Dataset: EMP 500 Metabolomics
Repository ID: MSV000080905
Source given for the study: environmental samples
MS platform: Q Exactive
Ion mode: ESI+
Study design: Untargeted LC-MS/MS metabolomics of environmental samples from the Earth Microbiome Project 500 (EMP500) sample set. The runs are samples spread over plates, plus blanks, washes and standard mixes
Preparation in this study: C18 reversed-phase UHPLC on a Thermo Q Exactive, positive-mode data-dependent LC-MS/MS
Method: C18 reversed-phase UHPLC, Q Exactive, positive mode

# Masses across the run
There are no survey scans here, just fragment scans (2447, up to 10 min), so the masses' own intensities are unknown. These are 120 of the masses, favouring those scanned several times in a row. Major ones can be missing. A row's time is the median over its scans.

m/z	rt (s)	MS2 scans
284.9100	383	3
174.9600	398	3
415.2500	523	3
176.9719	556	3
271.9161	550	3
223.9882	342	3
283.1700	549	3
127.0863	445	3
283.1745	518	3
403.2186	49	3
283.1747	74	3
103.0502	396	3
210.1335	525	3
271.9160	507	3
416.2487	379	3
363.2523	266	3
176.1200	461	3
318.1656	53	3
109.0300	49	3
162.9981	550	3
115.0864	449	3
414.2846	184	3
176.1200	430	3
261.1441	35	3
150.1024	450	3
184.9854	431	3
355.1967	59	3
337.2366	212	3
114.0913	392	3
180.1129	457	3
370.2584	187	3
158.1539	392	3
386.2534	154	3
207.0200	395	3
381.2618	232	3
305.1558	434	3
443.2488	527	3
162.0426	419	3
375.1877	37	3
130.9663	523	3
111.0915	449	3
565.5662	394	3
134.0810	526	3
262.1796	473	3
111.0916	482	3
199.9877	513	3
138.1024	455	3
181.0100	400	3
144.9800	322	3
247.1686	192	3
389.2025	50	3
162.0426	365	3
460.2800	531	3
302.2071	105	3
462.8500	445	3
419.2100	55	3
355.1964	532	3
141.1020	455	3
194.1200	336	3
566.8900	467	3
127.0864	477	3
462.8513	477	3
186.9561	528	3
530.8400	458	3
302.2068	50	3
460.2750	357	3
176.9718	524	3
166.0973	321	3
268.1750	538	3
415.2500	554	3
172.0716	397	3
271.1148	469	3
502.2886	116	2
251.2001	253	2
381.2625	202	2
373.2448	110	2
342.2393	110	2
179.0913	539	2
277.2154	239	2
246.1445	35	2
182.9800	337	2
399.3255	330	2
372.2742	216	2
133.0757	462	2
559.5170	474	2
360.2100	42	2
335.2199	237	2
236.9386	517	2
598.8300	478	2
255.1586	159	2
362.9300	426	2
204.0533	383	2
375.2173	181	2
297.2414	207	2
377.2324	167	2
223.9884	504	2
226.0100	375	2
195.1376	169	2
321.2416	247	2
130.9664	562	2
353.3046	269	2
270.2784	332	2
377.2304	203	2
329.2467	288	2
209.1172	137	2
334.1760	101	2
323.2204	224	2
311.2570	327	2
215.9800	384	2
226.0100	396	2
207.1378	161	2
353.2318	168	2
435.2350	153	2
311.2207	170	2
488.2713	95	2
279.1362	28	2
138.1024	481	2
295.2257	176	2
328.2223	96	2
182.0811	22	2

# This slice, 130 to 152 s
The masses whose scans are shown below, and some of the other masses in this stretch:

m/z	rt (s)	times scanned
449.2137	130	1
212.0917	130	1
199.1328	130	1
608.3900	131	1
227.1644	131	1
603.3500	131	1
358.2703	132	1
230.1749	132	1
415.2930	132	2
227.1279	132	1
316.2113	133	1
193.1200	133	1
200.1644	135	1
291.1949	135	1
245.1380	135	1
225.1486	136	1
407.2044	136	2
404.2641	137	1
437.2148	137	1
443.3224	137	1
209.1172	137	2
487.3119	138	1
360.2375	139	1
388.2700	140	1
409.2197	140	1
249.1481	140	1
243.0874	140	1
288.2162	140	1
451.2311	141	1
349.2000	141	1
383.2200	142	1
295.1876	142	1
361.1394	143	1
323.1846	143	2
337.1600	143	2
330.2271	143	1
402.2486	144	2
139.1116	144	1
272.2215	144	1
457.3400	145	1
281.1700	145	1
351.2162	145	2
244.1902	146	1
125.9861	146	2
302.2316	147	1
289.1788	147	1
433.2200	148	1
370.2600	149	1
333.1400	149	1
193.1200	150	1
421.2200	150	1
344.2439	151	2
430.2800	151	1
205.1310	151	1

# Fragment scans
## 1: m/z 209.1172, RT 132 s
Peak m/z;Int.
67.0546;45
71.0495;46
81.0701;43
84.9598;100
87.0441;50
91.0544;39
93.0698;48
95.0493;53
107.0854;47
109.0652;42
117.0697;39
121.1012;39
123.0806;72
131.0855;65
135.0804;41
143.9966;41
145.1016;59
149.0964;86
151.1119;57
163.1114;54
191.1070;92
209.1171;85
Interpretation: Precursor loses H2O to 191.1070, CH2O2 to 163.1114, C2H4O2 to 149.0964, CH2O2 + H2O to 145.1016. Fragments with one fitting formula: 151.1119 C10H15O+, 149.0964 C10H13O+, 145.1016 C11H13+, 131.0855 C10H11+, 117.0697 C9H9+, 109.0652 C7H9O+, 107.0854 C8H11+, 93.0698 C7H9+, 91.0544 C7H7+, 87.0441 C4H7O2+, 81.0701 C6H9+, 71.0495 C4H7O+, 67.0546 C5H7+. Commonly read as 91.0544 (benzyl or tropylium), though other structures fit.

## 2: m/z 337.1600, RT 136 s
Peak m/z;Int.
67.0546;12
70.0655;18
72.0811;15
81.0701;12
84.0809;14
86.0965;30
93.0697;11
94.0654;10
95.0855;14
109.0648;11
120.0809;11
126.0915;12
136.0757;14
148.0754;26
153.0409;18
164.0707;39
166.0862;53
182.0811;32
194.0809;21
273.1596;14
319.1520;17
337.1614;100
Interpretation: Candidate ion formulas, none certain: C13H25N2O8+ 0.89. If right, neutral C13H24N2O8, [M+H]+. Under C13H25N2O8+: assigned ions: 194.0809 C10H12NO3+, 182.0811 C9H12NO3+, 166.0862 C9H12NO2+, 164.0707 C9H10NO2+, 148.0754 C9H10NO+, 136.0757 C8H10NO+, 126.0915 C7H12NO+, 120.0809 C8H10N+, 109.0648 C7H9O+, 95.0855 C7H11+, 94.0654 C6H8N+, 93.0697 C7H9+, 86.0965 C5H12N+, 84.0809 C5H10N+, 81.0701 C6H9+, 72.0811 C4H10N+, 70.0655 C4H8N+, 67.0546 C5H7+.

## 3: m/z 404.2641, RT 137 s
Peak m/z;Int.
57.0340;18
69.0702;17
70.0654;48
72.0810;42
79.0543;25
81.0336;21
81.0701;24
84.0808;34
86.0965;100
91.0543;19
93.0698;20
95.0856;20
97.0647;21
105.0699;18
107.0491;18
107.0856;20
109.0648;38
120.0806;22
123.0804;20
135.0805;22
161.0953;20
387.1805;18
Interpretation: Candidate ion formulas, none certain: C20H38NO7+ 0.60. Under C20H38NO7+: fragments: 161.0953 C11H13O+, 135.0805 C9H11O+, 123.0804 C8H11O+, 109.0648 C7H9O+, 107.0856 C8H11+, 107.0491 C7H7O+, 105.0699 C8H9+, 97.0647 C6H9O+, 95.0856 C7H11+, 93.0698 C7H9+, 91.0543 C7H7+, 81.0701 C6H9+, 81.0336 C5H5O+, 79.0543 C6H7+, 69.0702 C5H9+, 57.0340 C3H5O+.

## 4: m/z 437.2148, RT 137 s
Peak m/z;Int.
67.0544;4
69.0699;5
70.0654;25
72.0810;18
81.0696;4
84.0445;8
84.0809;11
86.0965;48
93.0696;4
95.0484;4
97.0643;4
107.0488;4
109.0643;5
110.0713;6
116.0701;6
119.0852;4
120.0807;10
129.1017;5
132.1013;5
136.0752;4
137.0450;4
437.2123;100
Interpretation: Fragments with one fitting formula: 120.0807 C8H10N+, 119.0852 C9H11+, 116.0701 C5H10NO2+, 93.0696 C7H9+, 86.0965 C5H12N+, 84.0809 C5H10N+, 84.0445 C4H6NO+, 81.0696 C6H9+, 72.0810 C4H10N+, 70.0654 C4H8N+, 69.0699 C5H9+, 67.0544 C5H7+. Commonly read as 120.0807 (phenylalanine immonium), 86.0965 (leucine or isoleucine immonium), 84.0809 (lysine or pipecolate immonium), though other structures fit.

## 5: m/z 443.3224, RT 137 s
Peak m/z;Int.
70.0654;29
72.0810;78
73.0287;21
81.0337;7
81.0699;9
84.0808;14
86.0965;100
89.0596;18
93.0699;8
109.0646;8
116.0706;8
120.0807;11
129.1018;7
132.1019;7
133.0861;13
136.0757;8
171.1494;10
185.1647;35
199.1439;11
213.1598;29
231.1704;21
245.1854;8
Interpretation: Ion C22H43N4O5+, likely [M+H]+ of C22H42N4O5; structure open. Class: Polypeptides.
Peaks: 70.0654: C4H8N+ | 72.0810: C4H10N+ | 73.0287: C3H5O2+ | 81.0337: C5H5O+ | 81.0699: C6H9+ | 84.0808: C5H10N+ | 86.0965: C5H12N+ | 93.0699: C7H9+ | 109.0646: C7H9O+ | 116.0706: C5H10NO2+ | 120.0807: C8H10N+ | 129.1018: C6H13N2O+ | 132.1019: C6H14NO2+ | 136.0757: C8H10NO+ | 171.1494: C9H19N2O+ | 185.1647: C10H21N2O+ | 199.1439: C10H19N2O2+ | 213.1598: C11H21N2O2+ | 231.1704: C11H23N2O3+ | 245.1854: C12H25N2O3+

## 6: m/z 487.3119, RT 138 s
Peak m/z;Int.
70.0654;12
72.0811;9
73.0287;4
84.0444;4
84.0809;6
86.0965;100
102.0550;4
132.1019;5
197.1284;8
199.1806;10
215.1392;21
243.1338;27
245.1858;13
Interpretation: Ion C23H43N4O7+, likely [M+H]+ of C23H42N4O7; structure open.
Peaks: 70.0654: C4H8N+ | 72.0811: C4H10N+ | 73.0287: C3H5O2+ | 84.0444: C4H6NO+ | 84.0809: C5H10N+ | 86.0965: C5H12N+ | 102.0550: C4H8NO2+ | 132.1019: C6H14NO2+ | 197.1284: C10H17N2O2+ | 199.1806: C11H23N2O+ | 215.1392: C10H19N2O3+ | 243.1338: C11H19N2O4+ | 245.1858: C12H25N2O3+

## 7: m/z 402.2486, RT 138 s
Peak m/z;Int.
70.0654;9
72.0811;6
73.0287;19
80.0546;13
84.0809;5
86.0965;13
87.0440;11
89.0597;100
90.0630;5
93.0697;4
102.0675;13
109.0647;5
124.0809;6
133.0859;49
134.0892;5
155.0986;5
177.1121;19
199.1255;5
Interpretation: Ion formula probably C20H36NO7+. A better scan would help confirm this.
Peaks: 70.0654: C4H8N+ | 72.0811: C4H10N+ | 73.0287: C3H5O2+ | 84.0809: C5H10N+ | 86.0965: C5H12N+ | 87.0440: C4H7O2+ | 89.0597: C4H9O2+ | 93.0697: C7H9+ | 109.0647: C7H9O+ | 133.0859: C6H13O3+ | 177.1121: C8H17O4+

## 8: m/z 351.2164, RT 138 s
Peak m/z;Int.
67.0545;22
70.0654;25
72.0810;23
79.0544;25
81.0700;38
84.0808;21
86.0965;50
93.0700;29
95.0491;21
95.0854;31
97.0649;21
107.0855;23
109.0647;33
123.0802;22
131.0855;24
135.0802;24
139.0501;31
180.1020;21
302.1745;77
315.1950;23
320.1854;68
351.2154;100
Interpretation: Precursor loses 2 H2O to 315.1950. Fragments with one fitting formula: 139.0501 C6H7N2O2+, 131.0855 C10H11+, 107.0855 C8H11+, 95.0854 C7H11+, 93.0700 C7H9+, 86.0965 C5H12N+, 84.0808 C5H10N+, 81.0700 C6H9+, 79.0544 C6H7+, 72.0810 C4H10N+, 70.0654 C4H8N+, 67.0545 C5H7+. Commonly read as 86.0965 (leucine or isoleucine immonium), 84.0808 (lysine or pipecolate immonium), 70.0654 (proline immonium), though other structures fit.

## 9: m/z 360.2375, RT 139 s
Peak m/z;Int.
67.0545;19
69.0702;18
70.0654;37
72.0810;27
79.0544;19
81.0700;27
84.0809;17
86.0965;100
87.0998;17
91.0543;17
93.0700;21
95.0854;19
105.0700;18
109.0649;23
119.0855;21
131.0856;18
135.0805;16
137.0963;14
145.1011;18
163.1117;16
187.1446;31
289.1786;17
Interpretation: Tentatively the lipid CAR 11:1;O2 (C18H33NO6, [M+H]+). A better scan would help confirm this.
Peaks: 67.0545: C5H7+ | 69.0702: C5H9+ | 70.0654: C4H8N+ | 72.0810: C4H10N+ | 79.0544: C6H7+ | 81.0700: C6H9+ | 84.0809: C5H10N+ | 86.0965: C5H12N+ | 91.0543: C7H7+ | 93.0700: C7H9+ | 95.0854: C7H11+ | 105.0700: C8H9+ | 109.0649: C7H9O+ | 119.0855: C9H11+ | 131.0856: C10H11+ | 135.0805: C9H11O+ | 137.0963: C9H13O+ | 145.1011: C11H13+ | 163.1117: C11H15O+ | 289.1786: C18H25O3+

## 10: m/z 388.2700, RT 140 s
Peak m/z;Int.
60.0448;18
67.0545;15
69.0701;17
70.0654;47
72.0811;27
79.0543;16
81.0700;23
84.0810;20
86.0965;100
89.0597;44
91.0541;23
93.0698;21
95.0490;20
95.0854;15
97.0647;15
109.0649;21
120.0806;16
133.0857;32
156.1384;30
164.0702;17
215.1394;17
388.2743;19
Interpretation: Candidate ion formulas, none certain: C20H38NO6+ 0.82. If right, neutral C20H37NO6, [M+H]+. Under C20H38NO6+: fragments: 164.0702 C9H10NO2+, 156.1384 C9H18NO+, 133.0857 C6H13O3+, 120.0806 C8H10N+, 109.0649 C7H9O+, 97.0647 C6H9O+, 95.0854 C7H11+, 95.0490 C6H7O+, 93.0698 C7H9+, 91.0541 C7H7+, 89.0597 C4H9O2+, 86.0965 C5H12N+, 84.0810 C5H10N+, 81.0700 C6H9+, 79.0543 C6H7+, 72.0811 C4H10N+, 70.0654 C4H8N+, 69.0701 C5H9+, 67.0545 C5H7+, 60.0448 C2H6NO+.

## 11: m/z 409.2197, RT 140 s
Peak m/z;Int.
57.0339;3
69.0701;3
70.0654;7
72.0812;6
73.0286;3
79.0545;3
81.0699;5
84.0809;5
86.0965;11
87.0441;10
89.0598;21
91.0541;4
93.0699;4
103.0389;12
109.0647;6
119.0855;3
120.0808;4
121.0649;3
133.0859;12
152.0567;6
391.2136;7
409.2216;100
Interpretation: Fragments with one fitting formula: 120.0808 C8H10N+, 119.0855 C9H11+, 103.0389 C4H7O3+, 93.0699 C7H9+, 91.0541 C7H7+, 89.0598 C4H9O2+, 87.0441 C4H7O2+, 86.0965 C5H12N+, 84.0809 C5H10N+, 81.0699 C6H9+, 79.0545 C6H7+, 73.0286 C3H5O2+, 72.0812 C4H10N+, 70.0654 C4H8N+, 69.0701 C5H9+, 57.0339 C3H5O+. Commonly read as 120.0808 (phenylalanine immonium), 91.0541 (benzyl or tropylium), 89.0598 (polyethylene glycol unit), though other structures fit.

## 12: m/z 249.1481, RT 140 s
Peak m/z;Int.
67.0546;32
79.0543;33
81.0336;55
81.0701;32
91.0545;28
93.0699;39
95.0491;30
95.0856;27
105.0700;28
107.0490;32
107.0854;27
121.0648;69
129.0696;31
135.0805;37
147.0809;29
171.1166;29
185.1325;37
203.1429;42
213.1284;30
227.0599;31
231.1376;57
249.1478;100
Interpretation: Precursor loses H2O to 231.1376, 2 H2O to 213.1284, CH2O2 to 203.1429, CH2O2 + H2O to 185.1325. Fragments with one fitting formula: 171.1166 C13H15+, 129.0696 C10H9+, 107.0854 C8H11+, 105.0700 C8H9+, 95.0856 C7H11+, 93.0699 C7H9+, 91.0545 C7H7+, 81.0701 C6H9+, 81.0336 C5H5O+, 79.0543 C6H7+, 67.0546 C5H7+. Commonly read as 91.0545 (benzyl or tropylium), though other structures fit.

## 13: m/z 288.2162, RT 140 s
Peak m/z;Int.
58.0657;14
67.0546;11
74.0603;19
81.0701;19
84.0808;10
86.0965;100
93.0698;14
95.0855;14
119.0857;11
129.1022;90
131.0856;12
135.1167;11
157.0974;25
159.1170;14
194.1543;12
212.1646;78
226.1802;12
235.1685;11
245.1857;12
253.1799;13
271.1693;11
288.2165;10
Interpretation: Ion formula probably C15H30NO4+.
Peaks: 58.0657: C3H8N+ | 67.0546: C5H7+ | 74.0603: C3H8NO+ | 81.0701: C6H9+ | 84.0808: C5H10N+ | 86.0965: C5H12N+ | 93.0698: C7H9+ | 95.0855: C7H11+ | 119.0857: C9H11+ | 131.0856: C10H11+ | 135.1167: C10H15+ | 159.1170: C12H15+ | 194.1543: C12H20NO+ | 212.1646: C12H22NO2+ (loss of C3H8O2) | 226.1802: C13H24NO2+ (loss of C2H6O2) | 235.1685: C15H23O2+ (loss of 2 H2O + NH3) | 253.1799: C15H25O3+ (loss of H2O + NH3) | 288.2165: precursor

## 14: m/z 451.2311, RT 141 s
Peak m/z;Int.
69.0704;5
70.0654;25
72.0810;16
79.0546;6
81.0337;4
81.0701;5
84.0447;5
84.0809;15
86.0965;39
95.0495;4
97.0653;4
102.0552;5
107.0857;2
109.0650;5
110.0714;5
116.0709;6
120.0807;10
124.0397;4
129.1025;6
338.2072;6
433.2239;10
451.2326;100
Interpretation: Fragments with one fitting formula: 129.1025 C6H13N2O+, 124.0397 C6H6NO2+, 120.0807 C8H10N+, 116.0709 C5H10NO2+, 109.0650 C7H9O+, 107.0857 C8H11+, 102.0552 C4H8NO2+, 97.0653 C6H9O+, 95.0495 C6H7O+, 86.0965 C5H12N+, 84.0809 C5H10N+, 84.0447 C4H6NO+, 81.0701 C6H9+, 81.0337 C5H5O+, 79.0546 C6H7+, 72.0810 C4H10N+, 70.0654 C4H8N+, 69.0704 C5H9+. Commonly read as 120.0807 (phenylalanine immonium), 86.0965 (leucine or isoleucine immonium), 84.0809 (lysine or pipecolate immonium), though other structures fit. Candidate ion formulas, none certain: C25H31N4O4+ 0.10.

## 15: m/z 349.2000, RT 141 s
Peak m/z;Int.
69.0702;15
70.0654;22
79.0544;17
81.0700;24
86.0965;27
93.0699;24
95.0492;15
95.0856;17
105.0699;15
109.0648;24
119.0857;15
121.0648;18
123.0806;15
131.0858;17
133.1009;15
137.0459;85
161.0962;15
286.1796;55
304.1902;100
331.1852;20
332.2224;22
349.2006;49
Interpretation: Fragments with one fitting formula: 133.1009 C10H13+, 131.0858 C10H11+, 119.0857 C9H11+, 105.0699 C8H9+, 95.0856 C7H11+, 93.0699 C7H9+, 86.0965 C5H12N+, 81.0700 C6H9+, 79.0544 C6H7+, 70.0654 C4H8N+, 69.0702 C5H9+. Commonly read as 86.0965 (leucine or isoleucine immonium), 70.0654 (proline immonium), though other structures fit.

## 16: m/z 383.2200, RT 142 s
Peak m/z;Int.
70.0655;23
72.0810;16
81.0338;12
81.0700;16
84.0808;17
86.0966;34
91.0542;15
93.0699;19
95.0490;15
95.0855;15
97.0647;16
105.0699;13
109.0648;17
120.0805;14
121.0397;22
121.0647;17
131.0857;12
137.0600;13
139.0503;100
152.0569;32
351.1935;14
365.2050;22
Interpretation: Precursor loses CH4O to 351.1935. Fragments with one fitting formula: 131.0857 C10H11+, 120.0805 C8H10N+, 105.0699 C8H9+, 95.0855 C7H11+, 93.0699 C7H9+, 91.0542 C7H7+, 86.0966 C5H12N+, 84.0808 C5H10N+, 81.0700 C6H9+, 81.0338 C5H5O+, 72.0810 C4H10N+, 70.0655 C4H8N+. Commonly read as 91.0542 (benzyl or tropylium), 86.0966 (leucine or isoleucine immonium), 84.0808 (lysine or pipecolate immonium), though other structures fit.

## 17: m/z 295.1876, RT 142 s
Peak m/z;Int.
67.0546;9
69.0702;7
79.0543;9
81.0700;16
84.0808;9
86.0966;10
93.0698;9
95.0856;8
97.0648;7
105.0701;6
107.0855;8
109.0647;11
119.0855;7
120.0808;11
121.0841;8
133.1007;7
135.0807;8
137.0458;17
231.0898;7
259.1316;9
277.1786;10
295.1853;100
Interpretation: Precursor loses H2O to 277.1786. Fragments with one fitting formula: 120.0808 C8H10N+, 95.0856 C7H11+, 93.0698 C7H9+, 86.0966 C5H12N+, 84.0808 C5H10N+, 81.0700 C6H9+, 79.0543 C6H7+, 69.0702 C5H9+, 67.0546 C5H7+. Commonly read as 120.0808 (phenylalanine immonium), 86.0966 (leucine or isoleucine immonium), 84.0808 (lysine or pipecolate immonium), though other structures fit.

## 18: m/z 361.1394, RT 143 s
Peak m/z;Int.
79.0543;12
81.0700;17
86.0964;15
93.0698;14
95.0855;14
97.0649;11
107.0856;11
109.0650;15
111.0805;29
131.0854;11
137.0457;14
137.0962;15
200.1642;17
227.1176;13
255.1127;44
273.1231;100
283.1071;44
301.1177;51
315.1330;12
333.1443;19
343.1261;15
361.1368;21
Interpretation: Ion C18H21N2O6+, likely [M+H]+ of C18H20N2O6; structure open.
Peaks: 79.0543: C6H7+ | 81.0700: C6H9+ | 86.0964: C5H12N+ | 93.0698: C7H9+ | 95.0855: C7H11+ | 97.0649: C6H9O+ | 107.0856: C8H11+ | 109.0650: C7H9O+ | 111.0805: C7H11O+ | 131.0854: C10H11+ | 137.0962: C9H13O+ | 227.1176: C14H15N2O+ | 255.1127: C15H15N2O2+ | 273.1231: C15H17N2O3+ (loss of C3H4O3) | 283.1071: C16H15N2O3+ (loss of C2H6O3) | 301.1177: C16H17N2O4+ (loss of C2H4O2) | 315.1330: C17H19N2O4+ (loss of CH2O2) | 333.1443: C17H21N2O5+ (loss of CO) | 361.1368: precursor

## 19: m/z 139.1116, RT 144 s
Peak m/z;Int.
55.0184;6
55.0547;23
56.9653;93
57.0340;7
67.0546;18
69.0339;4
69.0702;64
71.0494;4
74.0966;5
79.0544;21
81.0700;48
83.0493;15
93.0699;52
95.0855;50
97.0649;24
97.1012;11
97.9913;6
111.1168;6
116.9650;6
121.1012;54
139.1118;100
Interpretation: The ion is C9H15O+.
Possible structures (probability): 0.10 Trans,cis-2,6-Nonadienal, CCC=CCCC=CC=O as [M+H]+ | 0.05 4-Hydroxynonenal, CCCCCC(O)C=CC=O as [M+H-H2O]+ | 0.03 2-prop-2-enylcyclohexan-1-one, C=CCC1CCCCC1=O as [M+H]+ | 0.82 something else
Peaks: 55.0184: C3H3O+ (loss of C6H12) | 55.0547: C4H7+ (loss of C5H8O) | 57.0340: C3H5O+ (loss of C6H10) | 67.0546: C5H7+ (loss of C4H8O) | 69.0339: C4H5O+ (loss of C5H10) | 69.0702: C5H9+ (loss of C4H6O) | 71.0494: C4H7O+ (loss of C5H8) | 79.0544: C6H7+ (loss of C3H8O) | 81.0700: C6H9+ (loss of C3H6O) | 83.0493: C5H7O+ (loss of C4H8) | 93.0699: C7H9+ (loss of C2H6O) | 95.0855: C7H11+ (loss of C2H4O) | 97.0649: C6H9O+ (loss of C3H6) | 97.1012: C7H13+ (loss of C2H2O) | 111.1168: C8H15+ (loss of CO) | 139.1118: precursor

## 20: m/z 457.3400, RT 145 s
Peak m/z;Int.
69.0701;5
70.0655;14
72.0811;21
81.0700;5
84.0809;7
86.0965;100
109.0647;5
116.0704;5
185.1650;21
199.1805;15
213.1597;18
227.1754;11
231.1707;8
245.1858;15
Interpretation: The ion is C23H45N4O5+.
Peaks: 69.0701: C5H9+ | 70.0655: C4H8N+ | 72.0811: C4H10N+ | 81.0700: C6H9+ | 84.0809: C5H10N+ | 86.0965: C5H12N+ | 109.0647: C7H9O+ | 116.0704: C5H10NO2+ | 185.1650: C10H21N2O+ | 199.1805: C11H23N2O+ | 213.1597: C11H21N2O2+ | 227.1754: C12H23N2O2+ | 231.1707: C11H23N2O3+ | 245.1858: C12H25N2O3+

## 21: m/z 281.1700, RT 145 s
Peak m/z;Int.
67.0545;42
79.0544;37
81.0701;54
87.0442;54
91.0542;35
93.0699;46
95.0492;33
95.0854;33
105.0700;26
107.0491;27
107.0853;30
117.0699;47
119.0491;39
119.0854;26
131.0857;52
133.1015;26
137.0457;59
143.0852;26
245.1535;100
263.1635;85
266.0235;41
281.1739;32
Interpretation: Fragments with one fitting formula: 133.1015 C10H13+, 131.0857 C10H11+, 119.0854 C9H11+, 117.0699 C9H9+, 105.0700 C8H9+, 95.0854 C7H11+, 93.0699 C7H9+, 91.0542 C7H7+, 87.0442 C4H7O2+, 81.0701 C6H9+, 79.0544 C6H7+, 67.0545 C5H7+. Commonly read as 91.0542 (benzyl or tropylium), though other structures fit.

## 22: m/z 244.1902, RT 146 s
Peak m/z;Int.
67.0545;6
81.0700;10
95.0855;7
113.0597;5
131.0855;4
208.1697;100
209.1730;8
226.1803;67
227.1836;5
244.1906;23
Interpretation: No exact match. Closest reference: a known compound, CC(O)CNCCCCCC(=O)O ([M+H]+ 190.1438), shifted by +54.0470 (+C4H6). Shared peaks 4, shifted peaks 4. Formula C13H25NO3, [M+H]+. Treat the relationship as a lead only.
Peaks: 208.1697: C13H22NO+ (loss of 2 H2O) | 226.1803: C13H24NO2+ (loss of H2O) | 244.1906: precursor

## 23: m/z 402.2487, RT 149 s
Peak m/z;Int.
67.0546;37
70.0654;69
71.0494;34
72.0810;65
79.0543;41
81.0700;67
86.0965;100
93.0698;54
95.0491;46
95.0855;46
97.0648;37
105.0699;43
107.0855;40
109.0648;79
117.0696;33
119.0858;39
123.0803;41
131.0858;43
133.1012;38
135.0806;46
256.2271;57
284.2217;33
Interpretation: Ion formula probably C20H36NO7+. This ion alone may not settle the call.
Peaks: 67.0546: C5H7+ | 70.0654: C4H8N+ | 71.0494: C4H7O+ | 72.0810: C4H10N+ | 79.0543: C6H7+ | 81.0700: C6H9+ | 86.0965: C5H12N+ | 93.0698: C7H9+ | 95.0491: C6H7O+ | 95.0855: C7H11+ | 97.0648: C6H9O+ | 105.0699: C8H9+ | 107.0855: C8H11+ | 109.0648: C7H9O+ | 117.0696: C9H9+ | 119.0858: C9H11+ | 123.0803: C8H11O+ | 131.0858: C10H11+ | 133.1012: C10H13+ | 135.0806: C9H11O+ | 256.2271: C15H30NO2+ | 284.2217: C16H30NO3+

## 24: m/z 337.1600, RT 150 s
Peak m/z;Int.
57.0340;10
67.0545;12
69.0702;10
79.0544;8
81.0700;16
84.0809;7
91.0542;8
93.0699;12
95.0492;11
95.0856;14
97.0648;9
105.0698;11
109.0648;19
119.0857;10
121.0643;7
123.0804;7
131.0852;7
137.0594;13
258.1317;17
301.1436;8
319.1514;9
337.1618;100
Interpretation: Precursor loses H2O to 319.1514. Fragments with one fitting formula: 131.0852 C10H11+, 119.0857 C9H11+, 105.0698 C8H9+, 95.0856 C7H11+, 93.0699 C7H9+, 91.0542 C7H7+, 84.0809 C5H10N+, 81.0700 C6H9+, 79.0544 C6H7+, 69.0702 C5H9+, 67.0545 C5H7+, 57.0340 C3H5O+. Commonly read as 91.0542 (benzyl or tropylium), 84.0809 (lysine or pipecolate immonium), though other structures fit.

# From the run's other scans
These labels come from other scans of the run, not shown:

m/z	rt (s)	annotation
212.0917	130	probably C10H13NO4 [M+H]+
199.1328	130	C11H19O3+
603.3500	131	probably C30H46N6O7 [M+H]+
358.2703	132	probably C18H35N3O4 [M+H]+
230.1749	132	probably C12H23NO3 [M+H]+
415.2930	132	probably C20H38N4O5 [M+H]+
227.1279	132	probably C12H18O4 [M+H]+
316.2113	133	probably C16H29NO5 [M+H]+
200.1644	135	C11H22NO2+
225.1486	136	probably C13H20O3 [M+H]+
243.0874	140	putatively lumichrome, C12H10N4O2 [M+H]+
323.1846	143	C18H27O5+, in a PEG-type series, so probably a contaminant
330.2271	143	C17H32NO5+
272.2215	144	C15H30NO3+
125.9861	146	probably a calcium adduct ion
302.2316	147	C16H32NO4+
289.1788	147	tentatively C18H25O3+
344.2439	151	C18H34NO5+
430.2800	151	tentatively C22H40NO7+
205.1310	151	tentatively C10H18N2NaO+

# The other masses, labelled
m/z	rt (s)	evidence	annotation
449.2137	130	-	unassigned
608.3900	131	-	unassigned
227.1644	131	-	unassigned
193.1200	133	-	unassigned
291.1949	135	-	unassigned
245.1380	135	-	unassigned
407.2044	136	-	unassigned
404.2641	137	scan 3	unassigned
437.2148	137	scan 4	unassigned
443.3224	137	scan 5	probably C22H42N4O5 [M+H]+
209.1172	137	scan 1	unassigned
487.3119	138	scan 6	probably C23H42N4O7 [M+H]+
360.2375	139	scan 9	tentatively CAR 11:1;O2, C18H33NO6 [M+H]+
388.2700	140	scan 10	unassigned
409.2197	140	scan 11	unassigned
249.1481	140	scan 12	unassigned
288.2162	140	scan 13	tentatively C15H30NO4+
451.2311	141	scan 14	unassigned
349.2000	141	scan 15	unassigned
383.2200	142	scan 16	unassigned
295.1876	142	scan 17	unassigned
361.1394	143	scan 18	probably C18H20N2O6 [M+H]+
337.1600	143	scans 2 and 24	unassigned
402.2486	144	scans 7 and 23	tentatively C20H36NO7+
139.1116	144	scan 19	C9H15O+
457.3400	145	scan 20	C23H45N4O5+
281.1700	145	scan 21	unassigned
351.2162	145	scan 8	unassigned
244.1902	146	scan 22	probably C13H25NO3 [M+H]+
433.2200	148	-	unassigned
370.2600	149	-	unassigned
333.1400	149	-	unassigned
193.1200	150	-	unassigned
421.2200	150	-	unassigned